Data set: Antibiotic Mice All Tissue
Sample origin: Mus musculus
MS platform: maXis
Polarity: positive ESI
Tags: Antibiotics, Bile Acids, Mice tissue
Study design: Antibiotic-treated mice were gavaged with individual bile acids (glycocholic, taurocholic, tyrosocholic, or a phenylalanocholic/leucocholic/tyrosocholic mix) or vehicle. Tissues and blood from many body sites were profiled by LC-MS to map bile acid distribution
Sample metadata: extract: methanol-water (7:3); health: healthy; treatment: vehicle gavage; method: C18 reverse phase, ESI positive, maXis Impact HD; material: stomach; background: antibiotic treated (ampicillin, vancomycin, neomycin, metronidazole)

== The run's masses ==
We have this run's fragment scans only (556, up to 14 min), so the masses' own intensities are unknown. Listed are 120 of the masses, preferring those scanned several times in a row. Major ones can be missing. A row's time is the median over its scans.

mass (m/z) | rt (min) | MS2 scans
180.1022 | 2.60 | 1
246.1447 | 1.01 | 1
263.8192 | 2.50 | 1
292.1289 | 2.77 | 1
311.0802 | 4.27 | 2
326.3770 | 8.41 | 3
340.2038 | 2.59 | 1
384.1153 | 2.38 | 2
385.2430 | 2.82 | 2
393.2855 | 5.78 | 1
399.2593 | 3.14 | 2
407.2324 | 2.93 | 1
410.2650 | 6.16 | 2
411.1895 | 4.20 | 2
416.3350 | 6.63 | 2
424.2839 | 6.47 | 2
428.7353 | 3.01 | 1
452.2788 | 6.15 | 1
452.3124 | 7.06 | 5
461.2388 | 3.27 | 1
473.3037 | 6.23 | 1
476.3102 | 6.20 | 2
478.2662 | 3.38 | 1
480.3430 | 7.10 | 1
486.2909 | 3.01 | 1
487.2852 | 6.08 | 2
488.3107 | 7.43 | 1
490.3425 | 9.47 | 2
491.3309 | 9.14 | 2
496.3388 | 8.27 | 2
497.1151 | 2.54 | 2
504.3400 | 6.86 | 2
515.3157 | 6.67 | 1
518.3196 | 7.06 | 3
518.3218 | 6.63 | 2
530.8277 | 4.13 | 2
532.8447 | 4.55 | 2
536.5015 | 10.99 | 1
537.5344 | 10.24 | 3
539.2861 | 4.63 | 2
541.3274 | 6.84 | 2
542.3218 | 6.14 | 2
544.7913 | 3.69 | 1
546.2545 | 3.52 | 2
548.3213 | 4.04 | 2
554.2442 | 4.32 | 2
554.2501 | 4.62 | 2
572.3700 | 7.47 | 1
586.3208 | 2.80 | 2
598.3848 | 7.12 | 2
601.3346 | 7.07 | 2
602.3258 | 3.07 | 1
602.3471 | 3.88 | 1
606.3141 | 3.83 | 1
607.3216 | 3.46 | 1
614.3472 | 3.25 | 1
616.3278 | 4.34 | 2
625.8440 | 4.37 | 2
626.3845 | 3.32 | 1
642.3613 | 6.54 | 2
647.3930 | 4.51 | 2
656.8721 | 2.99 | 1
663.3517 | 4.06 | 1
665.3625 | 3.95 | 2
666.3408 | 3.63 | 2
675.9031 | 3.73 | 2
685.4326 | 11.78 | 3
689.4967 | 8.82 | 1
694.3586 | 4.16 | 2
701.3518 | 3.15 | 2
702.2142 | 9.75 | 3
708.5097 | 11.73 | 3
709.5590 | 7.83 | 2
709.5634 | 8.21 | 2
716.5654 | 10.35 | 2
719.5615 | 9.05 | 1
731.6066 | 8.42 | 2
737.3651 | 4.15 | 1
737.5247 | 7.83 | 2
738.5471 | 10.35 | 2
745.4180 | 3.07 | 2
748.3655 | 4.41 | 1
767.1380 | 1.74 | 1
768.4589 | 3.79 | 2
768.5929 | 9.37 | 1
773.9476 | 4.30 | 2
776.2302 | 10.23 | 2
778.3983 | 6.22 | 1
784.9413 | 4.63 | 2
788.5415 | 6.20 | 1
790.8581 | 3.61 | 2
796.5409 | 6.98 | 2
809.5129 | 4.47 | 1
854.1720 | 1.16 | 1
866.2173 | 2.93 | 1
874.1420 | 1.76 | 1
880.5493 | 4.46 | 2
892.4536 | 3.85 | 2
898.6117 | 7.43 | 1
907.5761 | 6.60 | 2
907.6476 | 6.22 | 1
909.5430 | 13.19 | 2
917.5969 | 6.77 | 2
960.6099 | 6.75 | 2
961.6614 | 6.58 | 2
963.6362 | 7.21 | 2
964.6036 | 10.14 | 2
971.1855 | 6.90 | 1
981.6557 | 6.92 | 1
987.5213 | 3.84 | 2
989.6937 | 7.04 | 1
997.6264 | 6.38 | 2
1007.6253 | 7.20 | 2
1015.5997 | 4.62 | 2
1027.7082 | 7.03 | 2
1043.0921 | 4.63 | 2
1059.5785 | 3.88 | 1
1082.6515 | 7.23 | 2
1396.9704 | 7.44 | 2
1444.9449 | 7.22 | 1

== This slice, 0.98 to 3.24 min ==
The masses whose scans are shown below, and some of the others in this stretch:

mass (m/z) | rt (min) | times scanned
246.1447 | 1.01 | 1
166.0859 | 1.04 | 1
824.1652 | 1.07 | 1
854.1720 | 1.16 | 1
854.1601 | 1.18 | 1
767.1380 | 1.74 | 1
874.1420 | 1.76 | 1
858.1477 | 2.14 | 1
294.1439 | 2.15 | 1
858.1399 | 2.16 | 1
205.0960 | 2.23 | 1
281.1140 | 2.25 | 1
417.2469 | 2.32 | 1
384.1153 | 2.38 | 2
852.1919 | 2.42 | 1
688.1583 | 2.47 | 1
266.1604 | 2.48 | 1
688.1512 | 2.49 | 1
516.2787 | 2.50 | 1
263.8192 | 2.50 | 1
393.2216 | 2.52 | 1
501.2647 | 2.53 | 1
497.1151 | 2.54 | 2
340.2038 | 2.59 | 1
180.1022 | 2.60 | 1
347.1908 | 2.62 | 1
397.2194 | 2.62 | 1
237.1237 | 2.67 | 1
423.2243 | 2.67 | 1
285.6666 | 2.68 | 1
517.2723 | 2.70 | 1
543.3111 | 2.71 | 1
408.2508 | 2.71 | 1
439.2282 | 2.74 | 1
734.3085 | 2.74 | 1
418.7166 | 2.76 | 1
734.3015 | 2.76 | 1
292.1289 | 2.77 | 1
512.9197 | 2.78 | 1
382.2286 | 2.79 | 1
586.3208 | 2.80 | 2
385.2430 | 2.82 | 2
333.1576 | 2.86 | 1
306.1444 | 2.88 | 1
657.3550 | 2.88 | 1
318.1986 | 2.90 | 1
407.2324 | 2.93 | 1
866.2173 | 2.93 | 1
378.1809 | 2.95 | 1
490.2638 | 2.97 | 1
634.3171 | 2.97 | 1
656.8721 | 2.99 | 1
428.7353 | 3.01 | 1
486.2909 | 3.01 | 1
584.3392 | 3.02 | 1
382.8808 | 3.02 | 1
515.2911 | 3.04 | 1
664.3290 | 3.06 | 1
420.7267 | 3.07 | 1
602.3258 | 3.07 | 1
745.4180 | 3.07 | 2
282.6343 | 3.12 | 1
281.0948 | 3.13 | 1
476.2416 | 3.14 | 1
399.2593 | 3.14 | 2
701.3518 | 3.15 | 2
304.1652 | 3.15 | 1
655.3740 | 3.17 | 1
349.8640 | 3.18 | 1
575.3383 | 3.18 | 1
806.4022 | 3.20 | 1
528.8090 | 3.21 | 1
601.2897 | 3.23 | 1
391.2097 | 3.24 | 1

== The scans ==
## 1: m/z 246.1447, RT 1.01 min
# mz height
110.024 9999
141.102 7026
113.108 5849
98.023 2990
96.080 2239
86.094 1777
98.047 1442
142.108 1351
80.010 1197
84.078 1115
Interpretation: Tentative composition C10H20N3O4+. This spectrum alone may not be enough to confirm it. Estimated probability 0.62.
Ranked candidates for C10H19N3O4 [M+H]+: 15% Asn-Leu, CC(C)CC(NC(=O)C(N)CC(N)=O)C(=O)O; 85% other
Assigned peaks: 141.102 C7H13N2O+; 110.024 C5H4NO2+; 98.023 C4H4NO2+; 96.080 C6H10N+

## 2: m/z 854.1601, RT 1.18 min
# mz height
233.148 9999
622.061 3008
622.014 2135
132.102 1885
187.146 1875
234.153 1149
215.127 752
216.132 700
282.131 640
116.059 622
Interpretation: Fragments with one fitting formula: 132.102 C6H14NO2+.

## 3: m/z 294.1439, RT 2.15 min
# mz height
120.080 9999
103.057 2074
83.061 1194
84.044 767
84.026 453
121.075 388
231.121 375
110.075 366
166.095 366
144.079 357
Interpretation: Tentatively Gln-Phe, NC(=O)CCC(N)C(=O)NC(Cc1ccccc1)C(=O)O or a related isomer (C14H19N3O4, [M+H]+). Estimated probability 0.66.
Assigned peaks: 120.080 C8H10N+; 84.044 C4H6NO+; 83.061 C4H7N2+

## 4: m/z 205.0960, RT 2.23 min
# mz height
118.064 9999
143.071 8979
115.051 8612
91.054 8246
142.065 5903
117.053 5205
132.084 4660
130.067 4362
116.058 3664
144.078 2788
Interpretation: Tentative composition C11H13N2O2+. A better scan would help confirm this. Estimated probability 0.89.
Assigned peaks: 143.071 C10H9N+•; 142.065 C10H8N+ (loss of CH5NO2); 118.064 C8H8N+ (loss of C3H5NO2); 91.054 C7H7+

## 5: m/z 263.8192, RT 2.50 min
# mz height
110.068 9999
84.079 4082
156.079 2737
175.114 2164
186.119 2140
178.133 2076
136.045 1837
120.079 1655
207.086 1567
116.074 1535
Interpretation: Tentative composition C3BrKNO2S2+. Some main peaks are unassigned, so the spectrum may be mixed.

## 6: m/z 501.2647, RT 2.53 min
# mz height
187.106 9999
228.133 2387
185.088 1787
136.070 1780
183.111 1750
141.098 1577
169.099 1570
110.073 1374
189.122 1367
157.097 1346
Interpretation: Unassigned.

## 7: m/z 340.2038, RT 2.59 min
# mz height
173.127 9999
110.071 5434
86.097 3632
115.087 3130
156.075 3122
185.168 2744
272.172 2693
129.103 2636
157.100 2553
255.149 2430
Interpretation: Fragments with one fitting formula: 157.100 C12H13+, 115.087 C5H11N2O+, 86.097 C5H12N+. Often a marker: 86.097 (leucine or isoleucine immonium); isomers are possible.

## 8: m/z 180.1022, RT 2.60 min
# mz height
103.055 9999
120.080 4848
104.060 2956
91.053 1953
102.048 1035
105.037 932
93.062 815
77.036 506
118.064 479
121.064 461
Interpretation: Tentative composition C10H14NO2+. May be an in-source fragment. Estimated probability 0.51.
Assigned peaks: 121.064 C8H9O+ (loss of C2H5NO); 120.080 C8H10N+ (loss of C2H4O2); 118.064 C8H8N+ (loss of C2H6O2); 103.055 C8H7+ (loss of C2H7NO2)

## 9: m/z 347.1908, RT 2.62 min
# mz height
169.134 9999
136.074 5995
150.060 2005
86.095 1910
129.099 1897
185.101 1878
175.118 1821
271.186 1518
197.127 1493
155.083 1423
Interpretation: Fragments with one fitting formula: 169.134 C9H17N2O+, 86.095 C5H12N+. Often a marker: 86.095 (leucine or isoleucine immonium); isomers are possible.

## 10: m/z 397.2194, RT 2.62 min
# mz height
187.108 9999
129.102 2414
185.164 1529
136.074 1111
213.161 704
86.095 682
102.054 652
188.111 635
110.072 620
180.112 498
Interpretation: Fragments with one fitting formula: 102.054 C4H8NO2+, 86.095 C5H12N+.

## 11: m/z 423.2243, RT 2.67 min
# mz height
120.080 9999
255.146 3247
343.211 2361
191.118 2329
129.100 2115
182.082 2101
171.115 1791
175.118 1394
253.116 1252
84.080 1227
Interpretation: Fragments with one fitting formula: 84.080 C5H10N+.

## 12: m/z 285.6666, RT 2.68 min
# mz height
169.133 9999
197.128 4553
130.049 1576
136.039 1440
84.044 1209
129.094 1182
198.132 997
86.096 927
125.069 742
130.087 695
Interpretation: Fragments with one fitting formula: 84.044 C4H6NO+.

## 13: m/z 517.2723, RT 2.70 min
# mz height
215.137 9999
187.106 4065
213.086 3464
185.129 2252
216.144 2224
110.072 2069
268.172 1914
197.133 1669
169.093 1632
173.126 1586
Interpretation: Not annotated.

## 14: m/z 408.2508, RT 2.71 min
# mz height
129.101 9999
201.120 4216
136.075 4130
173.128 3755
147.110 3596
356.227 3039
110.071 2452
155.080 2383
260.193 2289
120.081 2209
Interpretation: Fragments with one fitting formula: 120.081 C8H10N+. Often a marker: 120.081 (phenylalanine immonium); isomers are possible.

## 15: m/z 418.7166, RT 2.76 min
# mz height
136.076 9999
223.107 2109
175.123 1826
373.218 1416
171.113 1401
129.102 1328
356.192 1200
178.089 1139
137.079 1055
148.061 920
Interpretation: Fragments with one fitting formula: 136.076 C8H10NO+. Often a marker: 136.076 (tyrosine immonium); isomers are possible.

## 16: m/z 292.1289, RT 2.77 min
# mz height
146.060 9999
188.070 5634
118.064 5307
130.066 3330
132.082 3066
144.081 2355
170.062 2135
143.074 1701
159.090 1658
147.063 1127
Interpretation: Tentatively NC(CO)C(=O)NC(Cc1c[nH]c2ccccc12)C(=O)O or a related isomer (C14H17N3O4, [M+H]+). Estimated probability 0.63.
Assigned peaks: 188.070 C11H10NO2+; 159.090 C10H11N2+; 146.060 C9H8NO+; 144.081 C10H10N+; 118.064 C8H8N+

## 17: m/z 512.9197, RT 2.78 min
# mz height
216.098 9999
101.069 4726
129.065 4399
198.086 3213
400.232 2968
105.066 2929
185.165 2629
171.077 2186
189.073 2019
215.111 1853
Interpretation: Fragments with one fitting formula: 101.069 C4H9N2O+.

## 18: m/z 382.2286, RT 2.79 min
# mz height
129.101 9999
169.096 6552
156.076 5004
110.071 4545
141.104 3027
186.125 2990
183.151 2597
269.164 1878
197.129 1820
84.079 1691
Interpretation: No confident match or formula.

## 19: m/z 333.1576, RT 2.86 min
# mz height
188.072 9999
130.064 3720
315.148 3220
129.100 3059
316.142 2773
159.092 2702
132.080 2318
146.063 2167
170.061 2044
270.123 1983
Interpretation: Losses from the precursor: H2O to 315.148. Fragments with one fitting formula: 132.080 C9H10N+, 130.064 C9H8N+. Often a marker: 130.064 (indole methylene); isomers are possible.

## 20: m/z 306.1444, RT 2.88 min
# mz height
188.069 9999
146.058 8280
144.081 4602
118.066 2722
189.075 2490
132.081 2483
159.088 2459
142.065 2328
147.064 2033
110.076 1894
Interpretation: C15H20N3O4+; most likely C15H19N3O4 as [M+H]+. No structure assigned. Estimated probability 0.76.
Ranked candidates for C15H19N3O4 [M+H]+: 8% Thr-Trp, CC(O)C(N)C(=O)NC(Cc1c[nH]c2ccccc12)C(=O)O; 3% CC(CNNC(Cc1c[nH]c2ccccc12)C(=O)O)C(=O)O; 89% other
Assigned peaks: 188.069 C11H10NO2+; 146.058 C9H8NO+; 144.081 C10H10N+; 142.065 C10H8N+; 132.081 C9H10N+

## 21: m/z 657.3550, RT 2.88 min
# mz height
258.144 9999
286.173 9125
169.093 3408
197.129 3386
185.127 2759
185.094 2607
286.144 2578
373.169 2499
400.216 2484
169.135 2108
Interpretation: Tentative composition C28H49N8O10+. A better scan would help confirm this. Estimated probability 0.72.
Assigned peaks: 286.144 C17H20NO3+; 197.129 C10H17N2O2+; 185.127 C9H17N2O2+

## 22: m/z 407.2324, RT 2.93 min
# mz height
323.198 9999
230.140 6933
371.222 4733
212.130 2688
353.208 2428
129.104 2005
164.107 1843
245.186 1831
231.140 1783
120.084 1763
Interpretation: Unassigned.

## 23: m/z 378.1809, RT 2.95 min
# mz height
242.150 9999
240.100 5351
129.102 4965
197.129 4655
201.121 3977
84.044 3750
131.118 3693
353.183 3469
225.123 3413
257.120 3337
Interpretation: Fragments with one fitting formula: 131.118 C6H15N2O+, 84.044 C4H6NO+. Often a marker: 84.044 (glutamate or glutamine fragment); isomers are possible.

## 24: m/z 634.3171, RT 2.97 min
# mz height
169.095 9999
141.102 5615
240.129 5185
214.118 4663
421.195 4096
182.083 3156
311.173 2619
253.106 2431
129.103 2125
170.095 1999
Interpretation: C29H44N7O9+; most likely C29H43N7O9 as [M+H]+. No structure assigned. A better scan would help confirm this. Estimated probability 0.82.
Ranked candidates for C29H43N7O9 [M+H]+: 14% CC(NC(=O)C(C)NC(=O)C1CCCN1C(=O)C(CC(N)=O)NC(=O)C(N)C(C)C)C(=O)NC(Cc1ccc(O)cc1)C(=O)O (in silico); 86% other
Assigned peaks: 421.195 C21H29N2O7+; 311.173 C19H23N2O2+; 240.129 C6H18N5O5+; 214.118 C9H16N3O3+; 182.083 C12H10N2+•; 170.095 C12H12N+; 169.095 C6H11N5O+•; 141.102 C7H13N2O+

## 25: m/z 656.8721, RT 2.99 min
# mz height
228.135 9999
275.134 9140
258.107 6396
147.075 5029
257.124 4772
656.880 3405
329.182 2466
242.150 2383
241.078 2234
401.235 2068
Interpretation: Fragments with one fitting formula: 147.075 C5H11N2O3+.

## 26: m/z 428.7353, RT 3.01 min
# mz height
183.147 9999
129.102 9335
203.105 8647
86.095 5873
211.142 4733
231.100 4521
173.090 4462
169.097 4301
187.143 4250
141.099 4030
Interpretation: Fragments with one fitting formula: 129.102 C6H13N2O+, 86.095 C5H12N+. Often a marker: 86.095 (leucine or isoleucine immonium); isomers are possible.

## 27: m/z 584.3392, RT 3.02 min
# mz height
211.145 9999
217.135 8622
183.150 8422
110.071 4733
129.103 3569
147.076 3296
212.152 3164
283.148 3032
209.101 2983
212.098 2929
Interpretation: C26H46N7O8+; most likely C26H45N7O8 as [M+H]+. No structure assigned. A better scan would help confirm this. Estimated probability 0.92.
Assigned peaks: 211.145 C11H19N2O2+; 183.150 C10H19N2O+; 147.076 C5H11N2O3+; 129.103 C6H13N2O+; 110.071 C5H8N3+

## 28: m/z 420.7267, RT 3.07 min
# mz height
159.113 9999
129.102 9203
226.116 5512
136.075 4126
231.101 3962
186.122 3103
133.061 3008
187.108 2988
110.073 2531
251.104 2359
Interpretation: No annotation.

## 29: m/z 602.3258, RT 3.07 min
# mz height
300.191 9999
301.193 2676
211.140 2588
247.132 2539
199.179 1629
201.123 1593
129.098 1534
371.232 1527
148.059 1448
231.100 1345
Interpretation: No annotation.

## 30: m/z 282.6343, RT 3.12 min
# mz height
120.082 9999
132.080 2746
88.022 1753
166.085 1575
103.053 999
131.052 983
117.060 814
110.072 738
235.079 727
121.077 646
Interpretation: Not annotated.

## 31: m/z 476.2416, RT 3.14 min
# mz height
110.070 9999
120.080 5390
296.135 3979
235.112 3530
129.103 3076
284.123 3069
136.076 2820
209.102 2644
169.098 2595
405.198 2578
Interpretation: Fragments with one fitting formula: 129.103 C6H13N2O+, 120.080 C8H10N+. Often a marker: 120.080 (phenylalanine immonium); isomers are possible.

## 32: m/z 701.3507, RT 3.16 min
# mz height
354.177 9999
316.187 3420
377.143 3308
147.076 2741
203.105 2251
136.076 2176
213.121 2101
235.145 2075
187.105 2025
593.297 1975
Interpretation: Ranked ion formulas (unconfirmed): C42H48F3N2O4+ 0.83. Top candidate: [M+H]+ of C42H47F3N2O4. Assuming C42H48F3N2O4+: assigned product ions: 235.145 C10H20FN2O3+, 147.076 C5H11N2O3+.

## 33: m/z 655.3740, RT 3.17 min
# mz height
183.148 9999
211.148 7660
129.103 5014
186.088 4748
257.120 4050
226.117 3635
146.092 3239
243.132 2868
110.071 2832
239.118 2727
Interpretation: Fragments with one fitting formula: 129.103 C6H13N2O+.

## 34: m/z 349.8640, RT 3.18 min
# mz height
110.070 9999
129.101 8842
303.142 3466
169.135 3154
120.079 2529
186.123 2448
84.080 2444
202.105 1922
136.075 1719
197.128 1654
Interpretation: Fragments with one fitting formula: 84.080 C5H10N+. Often a marker: 84.080 (lysine or pipecolate immonium); isomers are possible.

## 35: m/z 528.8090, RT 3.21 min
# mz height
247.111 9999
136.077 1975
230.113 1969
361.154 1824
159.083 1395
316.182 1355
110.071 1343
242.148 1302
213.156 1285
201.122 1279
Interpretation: Unknown.

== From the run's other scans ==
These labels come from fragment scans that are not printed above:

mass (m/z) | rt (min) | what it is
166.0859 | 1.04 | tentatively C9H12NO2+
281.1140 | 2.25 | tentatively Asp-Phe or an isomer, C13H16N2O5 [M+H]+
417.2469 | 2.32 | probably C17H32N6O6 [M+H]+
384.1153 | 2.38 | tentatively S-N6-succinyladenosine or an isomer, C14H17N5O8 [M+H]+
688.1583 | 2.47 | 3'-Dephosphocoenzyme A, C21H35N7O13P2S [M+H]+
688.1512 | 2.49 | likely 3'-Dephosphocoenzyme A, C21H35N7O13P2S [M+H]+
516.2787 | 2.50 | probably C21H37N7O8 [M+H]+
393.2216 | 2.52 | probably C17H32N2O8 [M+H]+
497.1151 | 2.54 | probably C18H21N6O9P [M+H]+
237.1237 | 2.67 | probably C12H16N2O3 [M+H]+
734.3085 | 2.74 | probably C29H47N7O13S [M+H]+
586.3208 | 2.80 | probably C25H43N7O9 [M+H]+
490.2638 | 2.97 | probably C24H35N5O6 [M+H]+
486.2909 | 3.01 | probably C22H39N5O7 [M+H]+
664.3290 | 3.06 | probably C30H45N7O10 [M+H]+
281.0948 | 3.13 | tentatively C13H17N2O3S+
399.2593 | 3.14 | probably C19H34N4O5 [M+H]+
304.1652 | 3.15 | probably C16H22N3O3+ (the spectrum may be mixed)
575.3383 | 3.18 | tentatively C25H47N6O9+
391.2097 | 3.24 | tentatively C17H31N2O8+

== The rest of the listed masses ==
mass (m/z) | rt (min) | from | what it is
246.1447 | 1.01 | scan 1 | tentatively C10H20N3O4+
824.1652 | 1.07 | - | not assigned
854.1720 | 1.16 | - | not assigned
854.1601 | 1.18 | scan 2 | not assigned
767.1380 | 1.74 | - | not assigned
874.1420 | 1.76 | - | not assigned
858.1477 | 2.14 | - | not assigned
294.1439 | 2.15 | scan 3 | tentatively Gln-Phe or an isomer, C14H19N3O4 [M+H]+
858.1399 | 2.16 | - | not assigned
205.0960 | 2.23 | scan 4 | tentatively C11H13N2O2+
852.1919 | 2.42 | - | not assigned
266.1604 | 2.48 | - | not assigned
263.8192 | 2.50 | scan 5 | tentatively C3BrKNO2S2+ (the spectrum may be mixed)
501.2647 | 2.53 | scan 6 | not assigned
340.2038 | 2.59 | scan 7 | not assigned
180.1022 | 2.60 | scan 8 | tentatively C10H14NO2+
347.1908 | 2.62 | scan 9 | not assigned
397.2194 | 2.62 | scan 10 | not assigned
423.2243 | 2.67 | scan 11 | not assigned
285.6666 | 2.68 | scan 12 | not assigned
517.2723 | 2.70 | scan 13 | not assigned
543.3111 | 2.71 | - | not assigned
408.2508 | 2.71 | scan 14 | not assigned
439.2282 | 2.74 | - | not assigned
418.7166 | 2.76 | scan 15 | not assigned
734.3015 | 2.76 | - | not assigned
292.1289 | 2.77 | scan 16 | tentatively NC(CO)C(=O)NC(Cc1c[nH]c2ccccc12)C(=O)O or an isomer, C14H17N3O4 [M+H]+
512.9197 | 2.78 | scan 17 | not assigned
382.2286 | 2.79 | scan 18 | not assigned
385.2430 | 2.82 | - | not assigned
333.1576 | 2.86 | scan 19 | not assigned
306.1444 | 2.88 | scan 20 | probably C15H19N3O4 [M+H]+
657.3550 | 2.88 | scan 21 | tentatively C28H49N8O10+
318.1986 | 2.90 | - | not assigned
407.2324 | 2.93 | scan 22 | not assigned
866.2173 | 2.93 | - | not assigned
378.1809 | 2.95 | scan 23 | not assigned
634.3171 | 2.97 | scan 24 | probably C29H43N7O9 [M+H]+
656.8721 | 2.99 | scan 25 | not assigned
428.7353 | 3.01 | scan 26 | not assigned
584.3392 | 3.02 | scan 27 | probably C26H45N7O8 [M+H]+
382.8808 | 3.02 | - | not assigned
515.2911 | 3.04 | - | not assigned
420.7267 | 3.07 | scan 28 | not assigned
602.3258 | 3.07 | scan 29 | not assigned
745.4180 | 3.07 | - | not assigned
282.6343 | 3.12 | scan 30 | not assigned
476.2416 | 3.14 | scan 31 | not assigned
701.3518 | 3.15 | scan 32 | not assigned
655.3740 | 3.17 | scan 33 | not assigned
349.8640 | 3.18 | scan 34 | not assigned
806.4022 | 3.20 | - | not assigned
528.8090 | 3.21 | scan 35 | not assigned
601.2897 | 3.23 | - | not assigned